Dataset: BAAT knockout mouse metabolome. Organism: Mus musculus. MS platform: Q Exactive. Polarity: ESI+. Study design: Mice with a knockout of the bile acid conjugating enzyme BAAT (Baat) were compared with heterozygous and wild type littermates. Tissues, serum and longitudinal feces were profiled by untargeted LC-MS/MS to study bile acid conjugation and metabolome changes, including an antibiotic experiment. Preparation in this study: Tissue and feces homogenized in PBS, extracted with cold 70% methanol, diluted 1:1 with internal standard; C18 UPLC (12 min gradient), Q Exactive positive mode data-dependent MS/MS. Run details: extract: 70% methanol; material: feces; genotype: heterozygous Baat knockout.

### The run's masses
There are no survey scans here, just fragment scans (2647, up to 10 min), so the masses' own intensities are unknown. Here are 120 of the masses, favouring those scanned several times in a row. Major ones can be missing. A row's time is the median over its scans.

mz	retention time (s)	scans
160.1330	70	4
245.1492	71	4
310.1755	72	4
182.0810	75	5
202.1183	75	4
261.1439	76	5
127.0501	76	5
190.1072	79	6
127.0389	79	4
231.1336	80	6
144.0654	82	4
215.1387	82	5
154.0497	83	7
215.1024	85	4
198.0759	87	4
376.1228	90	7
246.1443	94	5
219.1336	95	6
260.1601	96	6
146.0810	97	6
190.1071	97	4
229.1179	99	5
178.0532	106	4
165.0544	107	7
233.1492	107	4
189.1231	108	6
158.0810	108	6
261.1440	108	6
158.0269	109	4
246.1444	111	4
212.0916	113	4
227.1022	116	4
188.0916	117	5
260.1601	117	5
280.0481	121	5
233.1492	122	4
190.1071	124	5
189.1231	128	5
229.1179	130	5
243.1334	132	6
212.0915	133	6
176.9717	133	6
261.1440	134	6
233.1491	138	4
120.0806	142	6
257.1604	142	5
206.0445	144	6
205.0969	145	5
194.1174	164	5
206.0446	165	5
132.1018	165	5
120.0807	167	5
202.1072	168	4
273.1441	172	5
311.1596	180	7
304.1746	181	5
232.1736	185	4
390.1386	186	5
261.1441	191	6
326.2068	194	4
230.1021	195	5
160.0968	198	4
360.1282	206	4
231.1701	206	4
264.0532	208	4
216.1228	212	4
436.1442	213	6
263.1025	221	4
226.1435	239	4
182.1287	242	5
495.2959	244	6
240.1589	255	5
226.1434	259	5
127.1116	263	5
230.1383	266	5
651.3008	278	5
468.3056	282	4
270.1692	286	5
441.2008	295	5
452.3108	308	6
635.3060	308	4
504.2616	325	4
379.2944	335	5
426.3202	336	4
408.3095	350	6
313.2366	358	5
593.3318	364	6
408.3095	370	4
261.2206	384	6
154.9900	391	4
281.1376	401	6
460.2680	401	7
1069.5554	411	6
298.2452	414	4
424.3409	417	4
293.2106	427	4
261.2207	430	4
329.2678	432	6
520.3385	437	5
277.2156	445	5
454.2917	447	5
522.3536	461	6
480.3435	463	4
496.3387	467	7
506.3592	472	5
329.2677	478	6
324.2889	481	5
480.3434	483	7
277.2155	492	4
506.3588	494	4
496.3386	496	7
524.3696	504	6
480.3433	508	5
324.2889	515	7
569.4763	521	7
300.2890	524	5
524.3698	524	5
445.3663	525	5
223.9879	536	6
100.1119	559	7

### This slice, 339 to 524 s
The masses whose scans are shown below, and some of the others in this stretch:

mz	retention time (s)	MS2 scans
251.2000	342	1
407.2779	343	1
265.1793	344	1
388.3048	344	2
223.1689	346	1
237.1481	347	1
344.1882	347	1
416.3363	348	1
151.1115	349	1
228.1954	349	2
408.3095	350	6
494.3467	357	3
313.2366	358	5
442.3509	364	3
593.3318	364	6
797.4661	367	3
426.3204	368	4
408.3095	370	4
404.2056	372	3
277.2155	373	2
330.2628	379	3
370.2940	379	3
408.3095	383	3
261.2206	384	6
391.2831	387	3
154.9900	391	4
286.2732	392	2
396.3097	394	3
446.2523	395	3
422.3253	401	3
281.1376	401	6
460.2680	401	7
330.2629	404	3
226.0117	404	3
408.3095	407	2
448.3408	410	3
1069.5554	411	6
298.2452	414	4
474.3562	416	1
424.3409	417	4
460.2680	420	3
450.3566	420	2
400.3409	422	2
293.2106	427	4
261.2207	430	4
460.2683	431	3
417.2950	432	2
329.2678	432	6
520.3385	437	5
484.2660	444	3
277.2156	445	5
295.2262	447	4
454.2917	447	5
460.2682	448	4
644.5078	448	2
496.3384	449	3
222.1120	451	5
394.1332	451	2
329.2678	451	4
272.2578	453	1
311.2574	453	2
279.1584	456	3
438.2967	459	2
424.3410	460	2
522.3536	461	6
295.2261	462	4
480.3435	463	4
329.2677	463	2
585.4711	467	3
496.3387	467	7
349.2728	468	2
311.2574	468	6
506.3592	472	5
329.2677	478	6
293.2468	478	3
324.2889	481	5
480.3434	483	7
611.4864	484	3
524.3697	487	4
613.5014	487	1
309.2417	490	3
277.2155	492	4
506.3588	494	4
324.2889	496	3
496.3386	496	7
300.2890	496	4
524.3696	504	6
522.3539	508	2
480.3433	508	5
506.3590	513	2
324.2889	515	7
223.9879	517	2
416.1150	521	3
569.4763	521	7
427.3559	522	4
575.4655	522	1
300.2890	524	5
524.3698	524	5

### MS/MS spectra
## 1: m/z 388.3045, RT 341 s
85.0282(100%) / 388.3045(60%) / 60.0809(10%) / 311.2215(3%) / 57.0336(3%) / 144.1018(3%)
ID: acylcarnitine; CAR 14:0;O; C21H41NO5; [M+H]+.
Assigned peaks: 60.0809 C3H10N+ | 85.0282 C4H5O2+ | 388.3045 precursor

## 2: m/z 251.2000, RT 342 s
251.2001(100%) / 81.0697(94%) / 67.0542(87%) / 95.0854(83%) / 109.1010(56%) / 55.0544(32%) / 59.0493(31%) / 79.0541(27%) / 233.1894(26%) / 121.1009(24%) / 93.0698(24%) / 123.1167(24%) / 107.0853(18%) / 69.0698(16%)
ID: The ion is C16H27O2+. (p = 1.00).
Assigned peaks: 55.0544 C4H7+ | 59.0493 C3H7O+ | 67.0542 C5H7+ | 69.0698 C5H9+ | 79.0541 C6H7+ | 81.0697 C6H9+ | 93.0698 C7H9+ | 95.0854 C7H11+ | 107.0853 C8H11+ | 109.1010 C8H13+ | 121.1009 C9H13+ | 123.1167 C9H15+ | 233.1894 C16H25O+ | 251.2001 precursor

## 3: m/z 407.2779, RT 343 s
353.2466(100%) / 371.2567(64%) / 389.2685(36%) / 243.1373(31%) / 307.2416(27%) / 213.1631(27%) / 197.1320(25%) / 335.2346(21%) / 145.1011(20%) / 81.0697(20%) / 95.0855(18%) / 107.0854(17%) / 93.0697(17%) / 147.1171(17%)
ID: 3-alpha-7-beta-12-keto, C24H38O5, [M+H]+, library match (level 2). SMILES CC(CCC(=O)O)C1CCC2C3C(O)CC4CC(O)CCC4(C)C3CC(=O)C12C.
Assigned peaks: 81.0697 C6H9+ | 93.0697 C7H9+ | 95.0855 C7H11+ | 107.0854 C8H11+ | 145.1011 C11H13+ | 147.1171 C11H15+ | 197.1320 C15H17+ | 213.1631 C16H21+ | 307.2416 C23H31+ | 353.2466 C24H33O2+ | 371.2567 C24H35O3+ | 389.2685 C24H37O4+

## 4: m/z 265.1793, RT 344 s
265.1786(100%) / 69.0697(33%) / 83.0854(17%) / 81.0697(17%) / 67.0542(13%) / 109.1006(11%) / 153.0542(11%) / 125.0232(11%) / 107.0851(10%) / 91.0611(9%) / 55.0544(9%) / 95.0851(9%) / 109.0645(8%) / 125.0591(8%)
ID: The ion is C16H25O3+. (p = 1.00).
Assigned peaks: 55.0544 C4H7+ | 67.0542 C5H7+ | 69.0697 C5H9+ | 81.0697 C6H9+ | 83.0854 C6H11+ | 95.0851 C7H11+ | 107.0851 C8H11+ | 109.0645 C7H9O+ | 109.1006 C8H13+ | 125.0232 C6H5O3+ | 125.0591 C7H9O2+ | 153.0542 C8H9O3+ | 265.1786 precursor

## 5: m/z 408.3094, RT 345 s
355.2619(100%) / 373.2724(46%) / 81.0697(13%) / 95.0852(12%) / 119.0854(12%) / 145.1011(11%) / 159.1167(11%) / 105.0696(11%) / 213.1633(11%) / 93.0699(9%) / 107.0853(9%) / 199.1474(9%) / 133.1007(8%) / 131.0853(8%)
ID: The ion is C24H42NO4+. (p = 1.00).
Possible structures for C24H38O4 [M+NH4]+ (probability): Apocholic acid, CC(CCC(=O)O)C1CCC2=C3CCC4CC(O)CCC4(C)C3CC(O)C21C (37%) | 7alpha-hydroxy-3-oxo-5beta-cholan-24-oate, CC(CCC(=O)O)C1CCC2C3C(O)CC4CC(=O)CCC4(C)C3CCC12C (7%) | none of these (56%)
Assigned peaks: 81.0697 C6H9+ | 93.0699 C7H9+ | 95.0852 C7H11+ | 105.0696 C8H9+ | 107.0853 C8H11+ | 119.0854 C9H11+ | 131.0853 C10H11+ | 133.1007 C10H13+ | 145.1011 C11H13+ | 159.1167 C12H15+ | 199.1474 C15H19+ | 213.1633 C16H21+ | 355.2619 C24H35O2+ | 373.2724 C24H37O3+

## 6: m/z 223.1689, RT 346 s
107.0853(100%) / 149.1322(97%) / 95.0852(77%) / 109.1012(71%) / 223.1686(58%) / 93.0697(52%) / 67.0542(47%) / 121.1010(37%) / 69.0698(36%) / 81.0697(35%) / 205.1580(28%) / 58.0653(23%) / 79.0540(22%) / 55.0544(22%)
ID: The ion is C14H23O2+. (p = 1.00).
Assigned peaks: 55.0544 C4H7+ | 67.0542 C5H7+ | 69.0698 C5H9+ | 79.0540 C6H7+ | 81.0697 C6H9+ | 93.0697 C7H9+ | 95.0852 C7H11+ | 107.0853 C8H11+ | 109.1012 C8H13+ | 121.1010 C9H13+ | 149.1322 C11H17+ | 205.1580 C14H21O+ | 223.1686 precursor

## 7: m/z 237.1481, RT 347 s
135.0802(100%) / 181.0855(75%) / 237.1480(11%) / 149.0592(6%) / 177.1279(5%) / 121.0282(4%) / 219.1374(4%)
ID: The ion is C14H21O3+. (p = 1.00).
Assigned peaks: 121.0282 C7H5O2+ | 135.0802 C9H11O+ | 149.0592 C9H9O2+ | 177.1279 C12H17O+ | 181.0855 C10H13O3+ | 219.1374 C14H19O2+ | 237.1480 precursor

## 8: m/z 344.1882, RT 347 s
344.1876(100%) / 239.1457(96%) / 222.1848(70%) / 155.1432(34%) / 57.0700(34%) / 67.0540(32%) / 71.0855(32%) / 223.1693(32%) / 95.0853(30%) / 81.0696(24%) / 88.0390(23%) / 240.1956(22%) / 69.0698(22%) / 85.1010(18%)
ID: Ion C17H30NO4S+, likely [M+H]+ of C17H29NO4S; structure open. (p = 0.76).
Assigned peaks: 57.0700 C4H9+ | 67.0540 C5H7+ | 69.0698 C5H9+ | 71.0855 C5H11+ | 81.0696 C6H9+ | 85.1010 C6H13+ | 88.0390 C3H6NO2+ | 95.0853 C7H11+ | 155.1432 C10H19O+ | 222.1848 C14H24NO+ | 223.1693 C14H23O2+ | 239.1457 C14H23OS+ | 240.1956 C14H26NO2+ | 344.1876 precursor

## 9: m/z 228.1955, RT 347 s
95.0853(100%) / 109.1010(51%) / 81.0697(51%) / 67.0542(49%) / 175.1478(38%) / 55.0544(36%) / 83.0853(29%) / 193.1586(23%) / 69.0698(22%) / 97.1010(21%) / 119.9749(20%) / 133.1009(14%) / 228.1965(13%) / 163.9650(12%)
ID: The ion is C13H26NO2+. (p = 0.99).
Assigned peaks: 55.0544 C4H7+ | 67.0542 C5H7+ | 69.0698 C5H9+ | 81.0697 C6H9+ | 83.0853 C6H11+ | 95.0853 C7H11+ | 97.1010 C7H13+ | 109.1010 C8H13+ | 133.1009 C10H13+ | 175.1478 C13H19+ | 193.1586 C13H21O+ | 228.1965 precursor

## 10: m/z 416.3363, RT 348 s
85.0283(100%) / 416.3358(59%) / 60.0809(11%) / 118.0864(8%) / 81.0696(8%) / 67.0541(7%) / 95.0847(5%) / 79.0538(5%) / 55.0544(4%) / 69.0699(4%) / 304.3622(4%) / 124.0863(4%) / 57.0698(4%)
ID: Level 3: CAR 16:0;O | C23H45NO5 | [M+H]+. The places of the oxygens and of any double bond are not determined.
Assigned peaks: 55.0544 C4H7+ | 57.0698 C4H9+ | 60.0809 C3H10N+ | 67.0541 C5H7+ | 69.0699 C5H9+ | 79.0538 C6H7+ | 81.0696 C6H9+ | 85.0283 C4H5O2+ | 95.0847 C7H11+ | 118.0864 C5H12NO2+ | 416.3358 precursor

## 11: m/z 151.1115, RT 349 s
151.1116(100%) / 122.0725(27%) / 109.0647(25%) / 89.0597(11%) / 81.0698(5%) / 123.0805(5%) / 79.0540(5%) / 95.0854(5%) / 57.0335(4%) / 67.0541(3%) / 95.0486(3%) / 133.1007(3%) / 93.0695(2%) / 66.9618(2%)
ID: The ion is C10H15O+. (p = 0.99).
Assigned peaks: 57.0335 C3H5O+ | 67.0541 C5H7+ | 79.0540 C6H7+ | 81.0698 C6H9+ | 93.0695 C7H9+ | 95.0486 C6H7O+ | 95.0854 C7H11+ | 109.0647 C7H9O+ | 122.0725 C8H10O+• | 123.0805 C8H11O+ | 133.1007 C10H13+ | 151.1116 precursor

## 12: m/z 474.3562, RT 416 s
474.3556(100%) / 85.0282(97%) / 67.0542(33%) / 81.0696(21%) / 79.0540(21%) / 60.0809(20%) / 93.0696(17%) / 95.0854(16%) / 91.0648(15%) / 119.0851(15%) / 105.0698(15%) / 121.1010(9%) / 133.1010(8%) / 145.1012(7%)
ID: The ion is C29H48NO4+. (p = 1.00).
Assigned peaks: 60.0809 C3H10N+ | 67.0542 C5H7+ | 79.0540 C6H7+ | 81.0696 C6H9+ | 85.0282 C4H5O2+ | 93.0696 C7H9+ | 95.0854 C7H11+ | 105.0698 C8H9+ | 119.0851 C9H11+ | 121.1010 C9H13+ | 133.1010 C10H13+ | 145.1012 C11H13+ | 474.3556 precursor

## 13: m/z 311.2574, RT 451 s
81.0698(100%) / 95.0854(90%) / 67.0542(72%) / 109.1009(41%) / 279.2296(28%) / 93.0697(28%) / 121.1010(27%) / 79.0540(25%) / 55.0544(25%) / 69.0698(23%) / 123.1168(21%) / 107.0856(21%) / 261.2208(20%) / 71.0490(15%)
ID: The ion is C19H35O3+. (p = 1.00).
Assigned peaks: 55.0544 C4H7+ | 67.0542 C5H7+ | 69.0698 C5H9+ | 71.0490 C4H7O+ | 79.0540 C6H7+ | 81.0698 C6H9+ | 93.0697 C7H9+ | 95.0854 C7H11+ | 107.0856 C8H11+ | 109.1009 C8H13+ | 121.1010 C9H13+ | 123.1168 C9H15+ | 261.2208 C18H29O+

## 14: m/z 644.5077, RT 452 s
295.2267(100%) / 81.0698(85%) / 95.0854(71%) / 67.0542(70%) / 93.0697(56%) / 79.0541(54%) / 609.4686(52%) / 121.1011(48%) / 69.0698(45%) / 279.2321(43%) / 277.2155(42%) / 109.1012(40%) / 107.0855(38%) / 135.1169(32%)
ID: Ion C36H70NO8+, likely [M+NH4]+ of C36H66O8; structure open. (p = 0.94). Class: Fatty Acyls.
Assigned peaks: 67.0542 C5H7+ | 69.0698 C5H9+ | 79.0541 C6H7+ | 81.0698 C6H9+ | 93.0697 C7H9+ | 95.0854 C7H11+ | 107.0855 C8H11+ | 109.1012 C8H13+ | 121.1011 C9H13+ | 135.1169 C10H15+ | 277.2155 C18H29O2+ | 279.2321 C18H31O2+ | 295.2267 C18H31O3+

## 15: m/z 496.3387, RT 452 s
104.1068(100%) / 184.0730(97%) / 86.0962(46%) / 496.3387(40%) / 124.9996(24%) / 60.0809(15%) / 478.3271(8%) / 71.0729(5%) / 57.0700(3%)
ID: Fragments are those of a lysophosphatidylcholine. Mass fits LPC 16:0, C24H50NO7P, as [M+H]+. Branching and the place of the chain on the backbone are not determined.
Assigned peaks: 60.0809 C3H10N+ | 86.0962 C5H12N+ | 104.1068 C5H14NO+ | 124.9996 C2H6O4P+ | 184.0730 C5H15NO4P+ | 478.3271 C24H49NO6P+ | 496.3387 precursor

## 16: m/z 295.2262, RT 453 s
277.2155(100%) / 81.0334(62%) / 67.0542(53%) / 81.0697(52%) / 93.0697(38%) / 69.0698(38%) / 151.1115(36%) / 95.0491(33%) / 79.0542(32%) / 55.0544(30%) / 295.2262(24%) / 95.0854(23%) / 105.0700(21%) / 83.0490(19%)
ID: The ion is C18H31O3+. (p = 1.00).
Assigned peaks: 55.0544 C4H7+ | 67.0542 C5H7+ | 69.0698 C5H9+ | 79.0542 C6H7+ | 81.0334 C5H5O+ | 81.0697 C6H9+ | 83.0490 C5H7O+ | 93.0697 C7H9+ | 95.0491 C6H7O+ | 95.0854 C7H11+ | 105.0700 C8H9+ | 151.1115 C10H15O+ | 277.2155 C18H29O2+ | 295.2262 precursor

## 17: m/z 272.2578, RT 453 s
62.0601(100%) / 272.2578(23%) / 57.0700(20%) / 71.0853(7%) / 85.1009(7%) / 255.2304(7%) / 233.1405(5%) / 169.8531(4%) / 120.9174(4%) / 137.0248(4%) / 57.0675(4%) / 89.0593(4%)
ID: Lipid: NAE 14:0 (C16H33NO2, [M+H]+). The spectrum gives chain length, not branching or attachment site.
Assigned peaks: 57.0700 C4H9+ | 62.0601 C2H8NO+ | 71.0853 C5H11+ | 85.1009 C6H13+ | 255.2304 C16H31O2+ | 272.2578 precursor

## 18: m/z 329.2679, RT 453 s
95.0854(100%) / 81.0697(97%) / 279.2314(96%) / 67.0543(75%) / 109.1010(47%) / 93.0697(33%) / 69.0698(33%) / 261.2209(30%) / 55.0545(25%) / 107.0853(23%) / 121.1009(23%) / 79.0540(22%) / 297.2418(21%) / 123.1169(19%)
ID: Ion C19H37O4+, likely [M+H]+ of C19H36O4; structure open. (p = 0.87).
Assigned peaks: 55.0545 C4H7+ | 67.0543 C5H7+ | 69.0698 C5H9+ | 79.0540 C6H7+ | 81.0697 C6H9+ | 93.0697 C7H9+ | 95.0854 C7H11+ | 107.0853 C8H11+ | 109.1010 C8H13+ | 121.1009 C9H13+ | 123.1169 C9H15+ | 261.2209 C18H29O+ | 279.2314 C18H31O2+ | 297.2418 C18H33O3+

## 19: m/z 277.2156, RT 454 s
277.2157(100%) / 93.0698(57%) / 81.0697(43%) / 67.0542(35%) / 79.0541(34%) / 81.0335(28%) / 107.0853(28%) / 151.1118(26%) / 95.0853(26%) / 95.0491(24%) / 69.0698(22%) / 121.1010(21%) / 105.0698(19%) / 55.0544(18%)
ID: The ion is C18H29O2+. (p = 1.00). Class: Fatty Acyls.
Assigned peaks: 55.0544 C4H7+ | 67.0542 C5H7+ | 69.0698 C5H9+ | 79.0541 C6H7+ | 81.0335 C5H5O+ | 81.0697 C6H9+ | 93.0698 C7H9+ | 95.0491 C6H7O+ | 95.0853 C7H11+ | 105.0698 C8H9+ | 107.0853 C8H11+ | 121.1010 C9H13+ | 151.1118 C10H15O+ | 277.2157 precursor

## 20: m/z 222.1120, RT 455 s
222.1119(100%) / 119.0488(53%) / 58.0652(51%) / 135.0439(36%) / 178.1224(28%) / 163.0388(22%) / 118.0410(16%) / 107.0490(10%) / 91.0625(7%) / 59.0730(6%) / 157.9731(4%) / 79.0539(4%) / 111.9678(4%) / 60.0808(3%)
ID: The ion is C12H16NO3+. (p = 1.00).
Assigned peaks: 58.0652 C3H8N+ | 60.0808 C3H10N+ | 79.0539 C6H7+ | 107.0490 C7H7O+ | 118.0410 C8H6O+• | 119.0488 C8H7O+ | 135.0439 C8H7O2+ | 163.0388 C9H7O3+ | 178.1224 C11H16NO+ | 222.1119 precursor

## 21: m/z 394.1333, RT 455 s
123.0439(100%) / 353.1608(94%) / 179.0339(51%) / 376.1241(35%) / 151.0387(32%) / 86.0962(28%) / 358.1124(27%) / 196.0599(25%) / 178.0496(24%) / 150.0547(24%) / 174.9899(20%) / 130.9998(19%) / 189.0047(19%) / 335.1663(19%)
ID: Ion C15H24NO11+, likely [M+H]+ of C15H23NO11; structure open. (p = 0.93).
Possible structures for C15H23NO11 [M+H]+ (probability): CC(=O)NC1C(O)CC(O)(C(=O)O)OC1C(OC(C)=O)C(O)COC(C)=O (24%) | CC(=O)NC(C(O)CC(=O)C(=O)O)C(O)C(OC(C)=O)C(O)COC(C)=O (7%) | CC(=O)NC1C(O)CC(O)(C(=O)O)OC1C(O)C(COC(C)=O)OC(C)=O (6%) | none of these (63%)
Assigned peaks: 86.0962 C5H12N+ | 123.0439 C7H7O2+ | 150.0547 C8H8NO2+ | 151.0387 C8H7O3+ | 178.0496 C9H8NO3+ | 179.0339 C9H7O4+ | 196.0599 C9H10NO4+ | 358.1124 C15H20NO9+ | 376.1241 C15H22NO10+

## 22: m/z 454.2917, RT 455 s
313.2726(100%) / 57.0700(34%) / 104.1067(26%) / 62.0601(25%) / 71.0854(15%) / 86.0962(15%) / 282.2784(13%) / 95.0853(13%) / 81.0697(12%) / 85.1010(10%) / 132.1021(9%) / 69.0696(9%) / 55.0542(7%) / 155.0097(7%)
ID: Fragments are those of a lysophosphatidylethanolamine. Mass fits LPE 16:0, C21H44NO7P, as [M+H]+.
Assigned peaks: 55.0542 C4H7+ | 57.0700 C4H9+ | 62.0601 C2H8NO+ | 69.0696 C5H9+ | 71.0854 C5H11+ | 81.0697 C6H9+ | 85.1010 C6H13+ | 95.0853 C7H11+ | 132.1021 C6H14NO2+ | 155.0097 C3H8O5P+ | 282.2784 C18H36NO+ | 313.2726 C19H37O3+

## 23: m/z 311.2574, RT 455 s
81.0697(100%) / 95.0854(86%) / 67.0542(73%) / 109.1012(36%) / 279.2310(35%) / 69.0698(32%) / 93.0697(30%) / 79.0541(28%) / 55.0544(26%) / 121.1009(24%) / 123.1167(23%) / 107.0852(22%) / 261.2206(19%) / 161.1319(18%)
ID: The ion is C19H35O3+. (p = 1.00).
Assigned peaks: 55.0544 C4H7+ | 67.0542 C5H7+ | 69.0698 C5H9+ | 79.0541 C6H7+ | 81.0697 C6H9+ | 93.0697 C7H9+ | 95.0854 C7H11+ | 107.0852 C8H11+ | 109.1012 C8H13+ | 121.1009 C9H13+ | 123.1167 C9H15+ | 161.1319 C12H17+ | 261.2206 C18H29O+ | 279.2310 C18H31O2+

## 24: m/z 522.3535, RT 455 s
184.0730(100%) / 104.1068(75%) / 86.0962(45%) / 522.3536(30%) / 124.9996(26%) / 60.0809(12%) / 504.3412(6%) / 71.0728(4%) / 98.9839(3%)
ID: Fragments are those of a lysophosphatidylcholine. Mass fits LPC 18:1, C26H52NO7P, as [M+H]+.
Assigned peaks: 60.0809 C3H10N+ | 86.0962 C5H12N+ | 104.1068 C5H14NO+ | 124.9996 C2H6O4P+ | 184.0730 C5H15NO4P+ | 522.3536 precursor

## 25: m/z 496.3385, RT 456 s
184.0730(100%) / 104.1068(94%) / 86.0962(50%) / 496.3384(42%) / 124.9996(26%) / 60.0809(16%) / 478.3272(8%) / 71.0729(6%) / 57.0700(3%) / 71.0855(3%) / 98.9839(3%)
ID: Lipid: LPC 16:0 (C24H50NO7P, [M+H]+). Branching and the place of the chain on the backbone are not determined.
Assigned peaks: 60.0809 C3H10N+ | 86.0962 C5H12N+ | 104.1068 C5H14NO+ | 124.9996 C2H6O4P+ | 184.0730 C5H15NO4P+ | 478.3272 C24H49NO6P+ | 496.3384 precursor

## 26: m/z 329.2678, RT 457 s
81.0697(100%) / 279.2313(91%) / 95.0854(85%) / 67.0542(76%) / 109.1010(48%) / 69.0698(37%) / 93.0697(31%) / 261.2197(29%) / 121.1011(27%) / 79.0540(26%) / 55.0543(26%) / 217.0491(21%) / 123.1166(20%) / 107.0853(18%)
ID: Ion C19H37O4+, likely [M+H]+ of C19H36O4; structure open. (p = 0.87).
Assigned peaks: 55.0543 C4H7+ | 67.0542 C5H7+ | 69.0698 C5H9+ | 79.0540 C6H7+ | 81.0697 C6H9+ | 93.0697 C7H9+ | 95.0854 C7H11+ | 107.0853 C8H11+ | 109.1010 C8H13+ | 121.1011 C9H13+ | 123.1166 C9H15+ | 279.2313 C18H31O2+

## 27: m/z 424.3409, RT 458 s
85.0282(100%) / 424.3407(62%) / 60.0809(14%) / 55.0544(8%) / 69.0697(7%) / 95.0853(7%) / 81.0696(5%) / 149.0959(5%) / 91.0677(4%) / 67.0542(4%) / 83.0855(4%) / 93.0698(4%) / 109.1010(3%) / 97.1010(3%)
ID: The ion is C25H46NO4+. (p = 1.00).
Assigned peaks: 55.0544 C4H7+ | 60.0809 C3H10N+ | 67.0542 C5H7+ | 69.0697 C5H9+ | 81.0696 C6H9+ | 85.0282 C4H5O2+ | 95.0853 C7H11+ | 149.0959 C10H13O+ | 424.3407 precursor

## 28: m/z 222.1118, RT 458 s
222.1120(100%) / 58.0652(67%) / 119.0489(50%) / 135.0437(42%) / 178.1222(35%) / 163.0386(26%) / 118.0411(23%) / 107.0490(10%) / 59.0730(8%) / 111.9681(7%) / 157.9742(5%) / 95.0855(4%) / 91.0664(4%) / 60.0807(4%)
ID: The ion is C12H16NO3+. (p = 1.00).
Assigned peaks: 58.0652 C3H8N+ | 60.0807 C3H10N+ | 95.0855 C7H11+ | 107.0490 C7H7O+ | 118.0411 C8H6O+• | 119.0489 C8H7O+ | 135.0437 C8H7O2+ | 163.0386 C9H7O3+ | 178.1222 C11H16NO+ | 222.1120 precursor

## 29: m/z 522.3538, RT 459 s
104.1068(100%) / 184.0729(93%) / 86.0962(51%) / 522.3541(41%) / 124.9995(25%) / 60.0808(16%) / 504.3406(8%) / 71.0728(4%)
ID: lysophosphatidylcholine; LPC 18:1; C26H52NO7P; [M+H]+.
Assigned peaks: 60.0808 C3H10N+ | 86.0962 C5H12N+ | 104.1068 C5H14NO+ | 124.9995 C2H6O4P+ | 184.0729 C5H15NO4P+ | 522.3541 precursor

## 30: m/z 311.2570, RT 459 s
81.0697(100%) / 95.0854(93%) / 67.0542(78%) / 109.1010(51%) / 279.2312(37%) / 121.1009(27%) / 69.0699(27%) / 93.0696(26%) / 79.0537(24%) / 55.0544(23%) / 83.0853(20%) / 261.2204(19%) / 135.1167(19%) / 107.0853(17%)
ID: The ion is C19H35O3+. (p = 1.00).
Assigned peaks: 55.0544 C4H7+ | 67.0542 C5H7+ | 69.0699 C5H9+ | 79.0537 C6H7+ | 81.0697 C6H9+ | 83.0853 C6H11+ | 93.0696 C7H9+ | 95.0854 C7H11+ | 107.0853 C8H11+ | 109.1010 C8H13+ | 121.1009 C9H13+ | 135.1167 C10H15+ | 261.2204 C18H29O+ | 279.2312 C18H31O2+

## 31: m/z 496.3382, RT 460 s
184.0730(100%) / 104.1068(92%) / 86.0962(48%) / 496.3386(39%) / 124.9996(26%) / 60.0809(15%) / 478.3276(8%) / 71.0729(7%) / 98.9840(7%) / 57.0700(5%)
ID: lysophosphatidylcholine; LPC 16:0; C24H50NO7P; [M+H]+. Branching and the place of the chain on the backbone are not determined.
Assigned peaks: 57.0700 C4H9+ | 60.0809 C3H10N+ | 86.0962 C5H12N+ | 98.9840 H4O4P+ | 104.1068 C5H14NO+ | 124.9996 C2H6O4P+ | 184.0730 C5H15NO4P+ | 478.3276 C24H49NO6P+ | 496.3386 precursor

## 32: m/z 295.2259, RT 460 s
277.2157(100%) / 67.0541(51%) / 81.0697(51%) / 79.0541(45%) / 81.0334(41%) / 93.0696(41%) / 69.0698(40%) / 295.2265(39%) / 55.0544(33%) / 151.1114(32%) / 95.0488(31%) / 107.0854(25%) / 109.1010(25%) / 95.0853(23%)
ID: The ion is C18H31O3+. (p = 1.00).
Assigned peaks: 55.0544 C4H7+ | 67.0541 C5H7+ | 69.0698 C5H9+ | 79.0541 C6H7+ | 81.0334 C5H5O+ | 81.0697 C6H9+ | 93.0696 C7H9+ | 95.0488 C6H7O+ | 95.0853 C7H11+ | 107.0854 C8H11+ | 109.1010 C8H13+ | 151.1114 C10H15O+ | 277.2157 C18H29O2+ | 295.2265 precursor

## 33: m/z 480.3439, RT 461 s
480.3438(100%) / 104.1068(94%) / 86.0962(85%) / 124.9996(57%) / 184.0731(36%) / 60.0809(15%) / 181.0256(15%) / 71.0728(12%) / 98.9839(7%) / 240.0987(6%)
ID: The ion is C24H51NO6P+. (p = 1.00).
Assigned peaks: 60.0809 C3H10N+ | 86.0962 C5H12N+ | 98.9839 H4O4P+ | 104.1068 C5H14NO+ | 124.9996 C2H6O4P+ | 181.0256 C5H10O5P+ | 184.0731 C5H15NO4P+ | 240.0987 C8H19NO5P+ | 480.3438 precursor

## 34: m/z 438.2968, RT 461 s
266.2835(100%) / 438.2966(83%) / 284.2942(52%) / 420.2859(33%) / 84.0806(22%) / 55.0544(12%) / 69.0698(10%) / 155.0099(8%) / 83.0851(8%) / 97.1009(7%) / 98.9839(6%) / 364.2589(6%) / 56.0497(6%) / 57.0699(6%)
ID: Lipid LPE O-16:1 (C21H44NO6P, [M+H]+), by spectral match.
Assigned peaks: 83.0851 C6H11+ | 84.0806 C5H10N+ | 97.1009 C7H13+ | 98.9839 H4O4P+ | 155.0099 C3H8O5P+ | 266.2835 C18H36N+ | 284.2942 C18H38NO+ | 420.2859 C21H43NO5P+ | 438.2966 precursor

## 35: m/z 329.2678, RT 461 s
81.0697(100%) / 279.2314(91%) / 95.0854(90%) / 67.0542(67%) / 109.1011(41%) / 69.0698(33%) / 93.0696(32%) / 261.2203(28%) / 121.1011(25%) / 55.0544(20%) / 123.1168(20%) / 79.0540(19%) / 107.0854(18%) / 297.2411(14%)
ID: Ion C19H37O4+, likely [M+H]+ of C19H36O4; structure open. (p = 0.87).
Assigned peaks: 55.0544 C4H7+ | 67.0542 C5H7+ | 69.0698 C5H9+ | 79.0540 C6H7+ | 81.0697 C6H9+ | 93.0696 C7H9+ | 95.0854 C7H11+ | 107.0854 C8H11+ | 109.1011 C8H13+ | 121.1011 C9H13+ | 123.1168 C9H15+ | 261.2203 C18H29O+ | 279.2314 C18H31O2+ | 297.2411 C18H33O3+

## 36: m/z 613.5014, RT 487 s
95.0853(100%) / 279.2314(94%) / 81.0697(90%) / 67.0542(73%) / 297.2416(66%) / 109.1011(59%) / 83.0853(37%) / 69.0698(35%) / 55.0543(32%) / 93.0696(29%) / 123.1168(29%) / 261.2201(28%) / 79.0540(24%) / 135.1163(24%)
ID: Best ion formula, uncertain: C36H69O7+. (p = 0.69).
Assigned peaks: 55.0543 C4H7+ | 67.0542 C5H7+ | 69.0698 C5H9+ | 79.0540 C6H7+ | 81.0697 C6H9+ | 83.0853 C6H11+ | 93.0696 C7H9+ | 95.0853 C7H11+ | 109.1011 C8H13+ | 123.1168 C9H15+ | 135.1163 C10H15+ | 261.2201 C18H29O+ | 279.2314 C18H31O2+ | 297.2416 C18H33O3+

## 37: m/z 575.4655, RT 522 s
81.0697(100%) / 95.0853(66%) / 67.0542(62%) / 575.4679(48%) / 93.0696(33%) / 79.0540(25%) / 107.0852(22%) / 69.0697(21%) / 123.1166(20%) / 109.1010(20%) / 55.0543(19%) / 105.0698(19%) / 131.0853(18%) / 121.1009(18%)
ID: Best ion formula, uncertain: C36H63O5+. (p = 0.88).
Assigned peaks: 55.0543 C4H7+ | 67.0542 C5H7+ | 69.0697 C5H9+ | 79.0540 C6H7+ | 81.0697 C6H9+ | 93.0696 C7H9+ | 95.0853 C7H11+ | 105.0698 C8H9+ | 107.0852 C8H11+ | 109.1010 C8H13+ | 121.1009 C9H13+ | 123.1166 C9H15+ | 131.0853 C10H11+ | 575.4679 precursor

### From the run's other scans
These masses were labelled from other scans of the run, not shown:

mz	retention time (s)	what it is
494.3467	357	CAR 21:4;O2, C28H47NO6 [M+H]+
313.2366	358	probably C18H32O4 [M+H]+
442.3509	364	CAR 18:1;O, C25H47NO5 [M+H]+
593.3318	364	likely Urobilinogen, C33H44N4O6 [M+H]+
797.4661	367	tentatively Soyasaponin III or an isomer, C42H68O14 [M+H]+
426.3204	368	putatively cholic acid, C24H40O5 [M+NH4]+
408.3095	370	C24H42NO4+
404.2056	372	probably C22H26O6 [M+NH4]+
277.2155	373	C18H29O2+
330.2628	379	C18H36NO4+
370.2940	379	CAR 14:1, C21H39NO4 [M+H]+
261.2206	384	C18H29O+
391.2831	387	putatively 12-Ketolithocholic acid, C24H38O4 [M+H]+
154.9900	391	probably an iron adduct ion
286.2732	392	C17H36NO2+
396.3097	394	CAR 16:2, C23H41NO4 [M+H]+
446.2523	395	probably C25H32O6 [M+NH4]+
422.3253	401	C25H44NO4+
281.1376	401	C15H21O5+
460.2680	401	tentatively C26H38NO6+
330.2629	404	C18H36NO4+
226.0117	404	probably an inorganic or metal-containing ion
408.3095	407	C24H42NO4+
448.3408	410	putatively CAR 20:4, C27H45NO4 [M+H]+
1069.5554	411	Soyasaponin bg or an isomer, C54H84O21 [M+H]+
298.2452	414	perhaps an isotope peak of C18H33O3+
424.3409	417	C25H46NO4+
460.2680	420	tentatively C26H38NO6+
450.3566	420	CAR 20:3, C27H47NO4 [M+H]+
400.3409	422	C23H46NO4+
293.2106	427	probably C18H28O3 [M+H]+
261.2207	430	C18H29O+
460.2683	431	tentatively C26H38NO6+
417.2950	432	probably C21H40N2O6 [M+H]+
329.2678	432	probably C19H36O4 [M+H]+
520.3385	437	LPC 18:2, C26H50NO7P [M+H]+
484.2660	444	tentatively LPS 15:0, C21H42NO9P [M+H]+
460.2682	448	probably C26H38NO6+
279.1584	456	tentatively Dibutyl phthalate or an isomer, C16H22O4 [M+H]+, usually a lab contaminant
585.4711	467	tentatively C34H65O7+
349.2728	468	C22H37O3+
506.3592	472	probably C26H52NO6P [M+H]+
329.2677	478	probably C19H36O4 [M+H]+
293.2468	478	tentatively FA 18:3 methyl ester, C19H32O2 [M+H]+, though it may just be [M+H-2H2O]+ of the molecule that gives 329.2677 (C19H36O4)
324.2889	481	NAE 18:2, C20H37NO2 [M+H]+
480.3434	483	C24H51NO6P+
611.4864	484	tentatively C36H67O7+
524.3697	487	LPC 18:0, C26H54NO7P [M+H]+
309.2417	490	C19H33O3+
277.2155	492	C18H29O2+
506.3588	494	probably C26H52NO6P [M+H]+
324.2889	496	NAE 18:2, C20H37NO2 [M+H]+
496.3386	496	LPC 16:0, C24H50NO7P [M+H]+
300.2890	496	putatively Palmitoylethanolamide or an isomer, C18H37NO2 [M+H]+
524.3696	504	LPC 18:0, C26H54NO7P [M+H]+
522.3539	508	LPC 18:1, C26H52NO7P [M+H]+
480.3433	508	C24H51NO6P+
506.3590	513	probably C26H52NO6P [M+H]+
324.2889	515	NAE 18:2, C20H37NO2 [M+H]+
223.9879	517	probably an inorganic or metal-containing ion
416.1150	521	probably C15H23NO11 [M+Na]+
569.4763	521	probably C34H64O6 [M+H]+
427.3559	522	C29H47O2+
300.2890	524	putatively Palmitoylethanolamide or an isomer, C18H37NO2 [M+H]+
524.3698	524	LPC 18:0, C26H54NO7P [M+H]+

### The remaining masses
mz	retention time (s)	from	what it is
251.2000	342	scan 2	C16H27O2+
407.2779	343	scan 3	putatively 3-alpha-7-beta-12-keto, C24H38O5 [M+H]+
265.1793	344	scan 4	C16H25O3+
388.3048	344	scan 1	CAR 14:0;O, C21H41NO5 [M+H]+
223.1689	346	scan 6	C14H23O2+
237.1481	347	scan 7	C14H21O3+
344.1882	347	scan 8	probably C17H29NO4S [M+H]+
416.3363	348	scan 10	CAR 16:0;O, C23H45NO5 [M+H]+
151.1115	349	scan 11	C10H15O+
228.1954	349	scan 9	C13H26NO2+
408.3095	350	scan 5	C24H42NO4+
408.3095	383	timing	probably [M+NH4]+ of the molecule that gives 391.2831 (putatively 12-Ketolithocholic acid)
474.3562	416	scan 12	C29H48NO4+
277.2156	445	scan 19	C18H29O2+
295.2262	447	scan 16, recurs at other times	C18H31O3+ (perhaps background, or a peak's tail)
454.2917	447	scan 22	LPE 16:0, C21H44NO7P [M+H]+
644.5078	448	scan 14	probably C36H66O8 [M+NH4]+
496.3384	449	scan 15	LPC 16:0, C24H50NO7P [M+H]+
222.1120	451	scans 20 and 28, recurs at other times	C12H16NO3+ (perhaps background, or a peak's tail)
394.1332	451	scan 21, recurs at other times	probably C15H23NO11 [M+H]+ (perhaps background, or a peak's tail)
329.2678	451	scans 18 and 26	probably C19H36O4 [M+H]+
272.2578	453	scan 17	NAE 14:0, C16H33NO2 [M+H]+
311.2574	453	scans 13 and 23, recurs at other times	C19H35O3+ (perhaps background, or a peak's tail)
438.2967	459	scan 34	putatively LPE O-16:1, C21H44NO6P [M+H]+
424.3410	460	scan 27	C25H46NO4+
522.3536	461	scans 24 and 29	LPC 18:1, C26H52NO7P [M+H]+
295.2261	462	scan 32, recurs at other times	C18H31O3+ (perhaps background, or a peak's tail)
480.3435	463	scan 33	C24H51NO6P+
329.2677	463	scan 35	probably C19H36O4 [M+H]+
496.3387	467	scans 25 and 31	LPC 16:0, C24H50NO7P [M+H]+
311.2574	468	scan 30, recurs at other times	C19H35O3+ (perhaps background, or a peak's tail)
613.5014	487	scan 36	tentatively C36H69O7+
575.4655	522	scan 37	tentatively C36H63O5+

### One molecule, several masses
- At 387 s, 2 masses probably come from one molecule, putatively 12-Ketolithocholic acid (C24H38O4): 391.2831 [M+H]+ and 408.3095 [M+NH4]+.